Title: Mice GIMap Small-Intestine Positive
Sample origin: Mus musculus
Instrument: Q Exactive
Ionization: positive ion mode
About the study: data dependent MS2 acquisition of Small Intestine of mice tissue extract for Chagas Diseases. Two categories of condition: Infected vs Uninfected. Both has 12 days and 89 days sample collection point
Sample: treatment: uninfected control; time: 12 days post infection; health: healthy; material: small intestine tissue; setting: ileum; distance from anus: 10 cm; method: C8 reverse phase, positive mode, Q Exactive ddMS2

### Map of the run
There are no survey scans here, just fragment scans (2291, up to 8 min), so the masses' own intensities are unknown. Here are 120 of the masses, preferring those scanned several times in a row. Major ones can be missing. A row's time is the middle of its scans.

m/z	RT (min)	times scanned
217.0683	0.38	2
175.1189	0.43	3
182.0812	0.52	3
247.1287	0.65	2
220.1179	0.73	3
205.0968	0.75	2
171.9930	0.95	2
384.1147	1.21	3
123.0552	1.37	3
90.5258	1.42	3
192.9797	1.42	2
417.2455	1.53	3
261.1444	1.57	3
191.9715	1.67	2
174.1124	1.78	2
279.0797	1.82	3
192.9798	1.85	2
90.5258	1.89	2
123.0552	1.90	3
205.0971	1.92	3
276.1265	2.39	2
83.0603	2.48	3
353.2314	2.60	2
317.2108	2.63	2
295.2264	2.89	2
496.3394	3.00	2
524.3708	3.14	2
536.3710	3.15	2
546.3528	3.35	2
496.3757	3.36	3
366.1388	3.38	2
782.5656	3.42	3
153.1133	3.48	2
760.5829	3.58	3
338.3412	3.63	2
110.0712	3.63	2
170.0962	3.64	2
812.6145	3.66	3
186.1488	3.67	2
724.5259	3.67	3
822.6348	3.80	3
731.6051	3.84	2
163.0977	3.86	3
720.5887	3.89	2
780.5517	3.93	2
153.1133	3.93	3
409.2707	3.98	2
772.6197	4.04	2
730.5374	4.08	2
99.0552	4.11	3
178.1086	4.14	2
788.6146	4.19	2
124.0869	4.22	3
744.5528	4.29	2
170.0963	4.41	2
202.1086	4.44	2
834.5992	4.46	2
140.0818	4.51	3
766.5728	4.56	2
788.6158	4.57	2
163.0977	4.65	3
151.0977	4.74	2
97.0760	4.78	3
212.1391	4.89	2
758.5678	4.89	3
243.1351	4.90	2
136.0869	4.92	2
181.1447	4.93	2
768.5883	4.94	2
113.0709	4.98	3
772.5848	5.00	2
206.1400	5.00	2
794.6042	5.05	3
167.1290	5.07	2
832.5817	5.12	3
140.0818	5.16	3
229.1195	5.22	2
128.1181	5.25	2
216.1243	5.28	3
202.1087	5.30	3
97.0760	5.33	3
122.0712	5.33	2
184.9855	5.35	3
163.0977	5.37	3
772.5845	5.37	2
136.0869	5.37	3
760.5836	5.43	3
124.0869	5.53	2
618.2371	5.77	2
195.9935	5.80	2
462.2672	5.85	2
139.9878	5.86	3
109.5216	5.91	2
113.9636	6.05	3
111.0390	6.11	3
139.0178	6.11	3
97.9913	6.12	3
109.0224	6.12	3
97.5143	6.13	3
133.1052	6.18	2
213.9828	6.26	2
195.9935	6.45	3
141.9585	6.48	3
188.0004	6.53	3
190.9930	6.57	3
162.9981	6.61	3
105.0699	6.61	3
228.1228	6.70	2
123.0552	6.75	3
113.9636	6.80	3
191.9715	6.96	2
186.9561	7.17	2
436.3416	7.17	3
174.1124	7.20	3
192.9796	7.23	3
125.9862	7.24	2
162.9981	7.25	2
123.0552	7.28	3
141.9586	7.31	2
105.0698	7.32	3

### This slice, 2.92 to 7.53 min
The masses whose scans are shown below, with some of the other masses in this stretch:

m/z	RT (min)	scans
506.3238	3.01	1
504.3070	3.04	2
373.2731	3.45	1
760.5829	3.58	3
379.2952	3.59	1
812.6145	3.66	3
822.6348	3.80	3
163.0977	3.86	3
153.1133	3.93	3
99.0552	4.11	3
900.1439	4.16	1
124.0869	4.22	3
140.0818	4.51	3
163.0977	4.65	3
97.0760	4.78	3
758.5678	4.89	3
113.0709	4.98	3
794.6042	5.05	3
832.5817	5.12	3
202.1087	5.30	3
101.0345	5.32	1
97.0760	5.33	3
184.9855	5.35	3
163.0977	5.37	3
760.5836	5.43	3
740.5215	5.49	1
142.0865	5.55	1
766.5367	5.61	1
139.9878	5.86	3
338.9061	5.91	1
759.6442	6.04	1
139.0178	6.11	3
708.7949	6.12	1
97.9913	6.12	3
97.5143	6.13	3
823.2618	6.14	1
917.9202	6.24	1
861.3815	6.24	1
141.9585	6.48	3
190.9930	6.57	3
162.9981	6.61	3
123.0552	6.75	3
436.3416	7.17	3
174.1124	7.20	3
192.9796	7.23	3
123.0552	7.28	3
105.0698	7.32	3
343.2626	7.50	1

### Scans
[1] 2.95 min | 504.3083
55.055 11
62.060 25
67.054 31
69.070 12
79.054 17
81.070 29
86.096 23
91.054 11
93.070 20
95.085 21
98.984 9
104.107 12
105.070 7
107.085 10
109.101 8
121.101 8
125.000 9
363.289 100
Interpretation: Ion formula C25H47NO7P+; adduct and structure open. Likely class: Glycerophospholipids.
Peak formulas, by exact mass: 55.055 = C4H7+; 62.060 = C2H8NO+; 67.054 = C5H7+; 69.070 = C5H9+; 79.054 = C6H7+; 81.070 = C6H9+; 86.096 = C5H12N+; 91.054 = C7H7+; 93.070 = C7H9+; 95.085 = C7H11+; 98.984 = H4O4P+; 104.107 = C5H14NO+; 105.070 = C8H9+; 107.085 = C8H11+; 109.101 = C8H13+; 121.101 = C9H13+; 125.000 = C2H6O4P+; 363.289 = C23H39O3+

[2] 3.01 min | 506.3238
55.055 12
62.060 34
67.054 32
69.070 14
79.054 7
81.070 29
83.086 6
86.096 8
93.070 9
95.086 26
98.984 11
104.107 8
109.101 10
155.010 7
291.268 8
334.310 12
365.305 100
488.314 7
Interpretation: Lipid: LPE 20:2 (C25H48NO7P, [M+H]+). Double-bond position and branching are not determined.
Peak formulas, by exact mass: 55.055 = C4H7+; 62.060 = C2H8NO+; 67.054 = C5H7+; 69.070 = C5H9+; 79.054 = C6H7+; 81.070 = C6H9+; 83.086 = C6H11+; 93.070 = C7H9+; 95.086 = C7H11+; 98.984 = H4O4P+; 109.101 = C8H13+; 155.010 = C3H8O5P+; 291.268 = C20H35O+; 334.310 = C22H40NO+; 365.305 = C23H41O3+; 488.314 = C25H47NO6P+ (loss of H2O)

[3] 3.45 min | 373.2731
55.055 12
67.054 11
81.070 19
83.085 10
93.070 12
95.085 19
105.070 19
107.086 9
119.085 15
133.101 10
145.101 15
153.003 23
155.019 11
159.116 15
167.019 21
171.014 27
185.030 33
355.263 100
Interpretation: [M+H-2H2O]+ of C24H40O5; probably cholic acid, CC(CCC(=O)O)C1CCC2C3C(O)CC4CC(O)CCC4(C)C3CC(O)C12C or a near isomer. Likely class: Steroids and steroid derivatives.
Chance of each structure for C24H40O5 [M+H-2H2O]+: cholic acid, CC(CCC(=O)O)C1CCC2C3C(O)CC4CC(O)CCC4(C)C3CC(O)C12C (0.09); CC(CCC(=O)O)C1CCC2C3C(O)CC4(O)CCCCC4(C)C3CC(O)C12C (0.06); avicholic acid, CC(CCC(=O)O)C1C(O)CC2C3C(O)CC4CC(O)CCC4(C)C3CCC21C (0.04); Cygnocholic acid, CC(CCC(=O)O)C1CC(O)C2C3C(O)CC4CC(O)CCC4(C)C3CCC12C (0.03); none of these (0.78)
Peak formulas, by exact mass: 55.055 = C4H7+; 67.054 = C5H7+; 81.070 = C6H9+; 83.085 = C6H11+; 93.070 = C7H9+; 95.085 = C7H11+; 105.070 = C8H9+; 107.086 = C8H11+; 119.085 = C9H11+; 133.101 = C10H13+; 145.101 = C11H13+; 159.116 = C12H15+; 355.263 = C24H35O2+ (loss of H2O)

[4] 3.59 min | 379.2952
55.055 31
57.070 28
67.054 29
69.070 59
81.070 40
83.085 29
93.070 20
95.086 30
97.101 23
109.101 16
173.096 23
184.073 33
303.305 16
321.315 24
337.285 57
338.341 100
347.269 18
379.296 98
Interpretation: Mass differences fit CH4O to 347.269, C2H2O to 337.285. Fragments with one fitting formula: 109.101 C8H13+, 97.101 C7H13+, 95.086 C7H11+, 93.070 C7H9+, 83.085 C6H11+, 81.070 C6H9+, 69.070 C5H9+, 67.054 C5H7+, 57.070 C4H9+, 55.055 C4H7+. No confident formula. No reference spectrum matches.

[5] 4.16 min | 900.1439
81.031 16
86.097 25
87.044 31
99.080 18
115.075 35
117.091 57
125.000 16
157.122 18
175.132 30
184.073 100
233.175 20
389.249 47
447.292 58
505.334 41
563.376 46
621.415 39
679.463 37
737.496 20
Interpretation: Fragments with one fitting formula: 157.122 C9H17O2+, 117.091 C6H13O2+, 115.075 C6H11O2+, 99.080 C6H11O+, 87.044 C4H7O2+, 86.097 C5H12N+. No confident formula. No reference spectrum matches.

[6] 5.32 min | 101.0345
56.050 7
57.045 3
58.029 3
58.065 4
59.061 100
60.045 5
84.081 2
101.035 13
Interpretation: Ion formula C3H5N2O2+; adduct and structure open. A better scan would help confirm this. Much of the strong signal is not assigned to this ion.

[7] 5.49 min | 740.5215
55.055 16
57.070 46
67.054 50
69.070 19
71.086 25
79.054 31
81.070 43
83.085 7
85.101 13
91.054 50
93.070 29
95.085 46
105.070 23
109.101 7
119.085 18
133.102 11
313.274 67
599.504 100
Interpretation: phosphatidylethanolamine; PE 36:4; C41H74NO8P; [M+H]+. Only the total of carbons and double bonds is known.
Peak formulas, by exact mass: 55.055 = C4H7+; 57.070 = C4H9+; 67.054 = C5H7+; 69.070 = C5H9+; 71.086 = C5H11+; 79.054 = C6H7+; 81.070 = C6H9+; 83.085 = C6H11+; 85.101 = C6H13+; 91.054 = C7H7+; 93.070 = C7H9+; 95.085 = C7H11+; 105.070 = C8H9+; 109.101 = C8H13+; 119.085 = C9H11+; 133.102 = C10H13+; 313.274 = C19H37O3+; 599.504 = C39H67O4+

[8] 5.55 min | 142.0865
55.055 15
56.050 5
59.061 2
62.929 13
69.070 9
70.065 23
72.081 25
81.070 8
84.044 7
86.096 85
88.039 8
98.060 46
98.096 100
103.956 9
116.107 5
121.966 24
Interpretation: Tentative composition C7H12NO2+.
Peak formulas, by exact mass: 55.055 = C4H7+ (loss of C3H5NO2); 56.050 = C3H6N+ (loss of C4H6O2); 69.070 = C5H9+ (loss of C2H3NO2); 70.065 = C4H8N+ (loss of C3H4O2); 72.081 = C4H10N+ (loss of C3H2O2); 81.070 = C6H9+ (loss of CH3NO2); 84.044 = C4H6NO+ (loss of C3H6O); 86.096 = C5H12N+ (loss of C2O2); 88.039 = C3H6NO2+ (loss of C4H6); 98.060 = C5H8NO+ (loss of C2H4O); 98.096 = C6H12N+ (loss of CO2)

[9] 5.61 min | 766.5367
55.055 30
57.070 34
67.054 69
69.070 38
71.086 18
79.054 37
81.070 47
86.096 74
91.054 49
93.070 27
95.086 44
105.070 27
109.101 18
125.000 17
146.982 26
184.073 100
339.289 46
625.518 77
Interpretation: Ion formula C43H77NO8P+; adduct and structure open. Likely class: Glycerophospholipids.
Peak formulas, by exact mass: 55.055 = C4H7+; 57.070 = C4H9+; 67.054 = C5H7+; 69.070 = C5H9+; 71.086 = C5H11+; 79.054 = C6H7+; 81.070 = C6H9+; 86.096 = C5H12N+; 91.054 = C7H7+; 93.070 = C7H9+; 95.086 = C7H11+; 105.070 = C8H9+; 109.101 = C8H13+; 125.000 = C2H6O4P+; 184.073 = C5H15NO4P+; 339.289 = C21H39O3+; 625.518 = C41H69O4+

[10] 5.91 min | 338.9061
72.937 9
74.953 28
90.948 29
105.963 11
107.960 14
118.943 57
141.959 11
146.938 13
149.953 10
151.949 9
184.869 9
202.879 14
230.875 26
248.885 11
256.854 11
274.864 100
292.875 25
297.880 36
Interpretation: Likely inorganic or metal-containing ion.

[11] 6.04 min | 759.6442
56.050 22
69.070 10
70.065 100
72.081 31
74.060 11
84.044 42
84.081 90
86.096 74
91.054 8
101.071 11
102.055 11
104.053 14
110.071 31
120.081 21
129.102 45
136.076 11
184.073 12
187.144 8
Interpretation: Candidate ion formulas, none certain: C43H87N2O8+ 0.71. Under C43H87N2O8+: fragments: 187.144 C9H19N2O2+, 136.076 C8H10NO+, 129.102 C6H13N2O+, 120.081 C8H10N+, 102.055 C4H8NO2+, 101.071 C4H9N2O+, 91.054 C7H7+, 86.096 C5H12N+, 84.081 C5H10N+, 84.044 C4H6NO+, 74.060 C3H8NO+, 72.081 C4H10N+, 70.065 C4H8N+, 69.070 C5H9+, 56.050 C3H6N+. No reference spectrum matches.

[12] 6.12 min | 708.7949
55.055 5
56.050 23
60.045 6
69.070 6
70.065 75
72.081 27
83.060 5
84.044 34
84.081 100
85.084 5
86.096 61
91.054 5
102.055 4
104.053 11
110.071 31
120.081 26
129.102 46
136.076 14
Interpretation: Fragments with one fitting formula: 136.076 C8H10NO+, 129.102 C6H13N2O+, 120.081 C8H10N+, 110.071 C5H8N3+, 91.054 C7H7+, 86.096 C5H12N+, 84.081 C5H10N+, 84.044 C4H6NO+, 72.081 C4H10N+, 70.065 C4H8N+, 69.070 C5H9+, 60.045 C2H6NO+, 56.050 C3H6N+, 55.055 C4H7+. Possible markers: 120.081 (phenylalanine immonium), 110.071 (histidine immonium), 86.096 (leucine or isoleucine immonium). No confident formula. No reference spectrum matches.

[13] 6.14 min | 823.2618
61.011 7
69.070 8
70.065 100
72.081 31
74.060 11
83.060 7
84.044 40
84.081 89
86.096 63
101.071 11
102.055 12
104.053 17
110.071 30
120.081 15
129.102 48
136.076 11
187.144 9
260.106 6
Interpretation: Fragments with one fitting formula: 136.076 C8H10NO+, 129.102 C6H13N2O+, 120.081 C8H10N+, 110.071 C5H8N3+, 102.055 C4H8NO2+, 101.071 C4H9N2O+, 86.096 C5H12N+, 84.081 C5H10N+, 84.044 C4H6NO+, 83.060 C4H7N2+, 74.060 C3H8NO+, 72.081 C4H10N+, 70.065 C4H8N+, 69.070 C5H9+. Possible markers: 120.081 (phenylalanine immonium), 110.071 (histidine immonium), 86.096 (leucine or isoleucine immonium). No confident formula. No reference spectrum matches.

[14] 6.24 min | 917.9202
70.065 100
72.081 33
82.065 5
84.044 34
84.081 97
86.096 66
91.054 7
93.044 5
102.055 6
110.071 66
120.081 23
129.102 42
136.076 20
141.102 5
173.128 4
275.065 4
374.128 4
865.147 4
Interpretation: Fragments with one fitting formula: 141.102 C7H13N2O+, 136.076 C8H10NO+, 129.102 C6H13N2O+, 120.081 C8H10N+, 110.071 C5H8N3+, 102.055 C4H8NO2+, 91.054 C7H7+, 86.096 C5H12N+, 84.081 C5H10N+, 84.044 C4H6NO+, 72.081 C4H10N+, 70.065 C4H8N+. Possible markers: 136.076 (tyrosine immonium), 120.081 (phenylalanine immonium), 110.071 (histidine immonium). No confident formula. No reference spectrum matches.

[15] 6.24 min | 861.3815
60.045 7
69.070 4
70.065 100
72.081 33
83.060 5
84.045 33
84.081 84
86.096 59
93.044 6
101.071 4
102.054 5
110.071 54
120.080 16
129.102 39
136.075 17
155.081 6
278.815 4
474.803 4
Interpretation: Fragments with one fitting formula: 155.081 C7H11N2O2+, 136.075 C8H10NO+, 129.102 C6H13N2O+, 120.080 C8H10N+, 110.071 C5H8N3+, 93.044 C5H5N2+, 86.096 C5H12N+, 84.081 C5H10N+, 84.045 C4H6NO+, 72.081 C4H10N+, 70.065 C4H8N+, 60.045 C2H6NO+. Possible markers: 136.075 (tyrosine immonium), 120.080 (phenylalanine immonium), 110.071 (histidine immonium). No confident formula. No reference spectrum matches.

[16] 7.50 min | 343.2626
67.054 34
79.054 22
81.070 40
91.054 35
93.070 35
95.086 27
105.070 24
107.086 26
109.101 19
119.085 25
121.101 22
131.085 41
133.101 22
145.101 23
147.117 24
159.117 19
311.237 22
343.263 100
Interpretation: Mass differences fit CH4O to 311.237. Fragments with one fitting formula: 159.117 C12H15+, 147.117 C11H15+, 145.101 C11H13+, 133.101 C10H13+, 131.085 C10H11+, 121.101 C9H13+, 119.085 C9H11+, 109.101 C8H13+, 107.086 C8H11+, 105.070 C8H9+, 95.086 C7H11+, 93.070 C7H9+, 91.054 C7H7+, 81.070 C6H9+, 79.054 C6H7+, 67.054 C5H7+. Possible markers: 91.054 (benzyl or tropylium). No confident formula. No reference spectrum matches.

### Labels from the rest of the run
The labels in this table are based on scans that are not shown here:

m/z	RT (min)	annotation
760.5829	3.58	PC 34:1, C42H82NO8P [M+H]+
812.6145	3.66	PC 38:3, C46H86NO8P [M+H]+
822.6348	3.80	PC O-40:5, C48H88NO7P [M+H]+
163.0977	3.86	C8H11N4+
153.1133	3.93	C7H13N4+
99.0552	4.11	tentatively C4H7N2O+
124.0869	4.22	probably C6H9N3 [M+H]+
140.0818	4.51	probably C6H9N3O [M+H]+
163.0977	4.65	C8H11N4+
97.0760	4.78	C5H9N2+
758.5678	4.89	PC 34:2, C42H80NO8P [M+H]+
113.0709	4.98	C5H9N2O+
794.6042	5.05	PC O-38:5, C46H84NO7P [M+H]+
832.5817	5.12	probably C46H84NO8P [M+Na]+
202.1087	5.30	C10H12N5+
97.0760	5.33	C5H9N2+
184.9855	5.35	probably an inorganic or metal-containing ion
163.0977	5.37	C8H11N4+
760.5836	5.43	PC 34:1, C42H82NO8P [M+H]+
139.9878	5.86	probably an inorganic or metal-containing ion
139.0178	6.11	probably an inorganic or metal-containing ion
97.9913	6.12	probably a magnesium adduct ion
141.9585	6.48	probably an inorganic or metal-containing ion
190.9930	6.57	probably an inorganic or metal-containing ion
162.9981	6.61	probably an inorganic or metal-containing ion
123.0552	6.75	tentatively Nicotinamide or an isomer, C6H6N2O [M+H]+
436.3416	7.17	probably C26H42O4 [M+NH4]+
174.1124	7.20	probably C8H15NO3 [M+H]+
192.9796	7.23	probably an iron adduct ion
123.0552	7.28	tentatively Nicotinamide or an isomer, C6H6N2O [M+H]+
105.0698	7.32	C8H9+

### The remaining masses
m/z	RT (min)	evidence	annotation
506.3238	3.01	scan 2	LPE 20:2, C25H48NO7P [M+H]+
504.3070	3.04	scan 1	C25H47NO7P+
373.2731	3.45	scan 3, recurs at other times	likely cholic acid or an isomer, C24H40O5 [M+H-2H2O]+ (perhaps background, or a peak's tail)
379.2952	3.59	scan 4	unknown
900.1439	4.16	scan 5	unknown
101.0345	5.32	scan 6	probably C3H5N2O2+ (the spectrum may be mixed)
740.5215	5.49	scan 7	PE 36:4, C41H74NO8P [M+H]+
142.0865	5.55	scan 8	tentatively C7H12NO2+
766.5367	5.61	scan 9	C43H77NO8P+
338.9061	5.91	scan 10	probably an inorganic or metal-containing ion
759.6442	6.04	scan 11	unknown
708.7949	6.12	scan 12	unknown
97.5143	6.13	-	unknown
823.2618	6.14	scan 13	unknown
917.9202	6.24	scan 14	unknown
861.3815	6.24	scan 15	unknown
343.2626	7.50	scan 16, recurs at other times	unknown (perhaps background, or a peak's tail)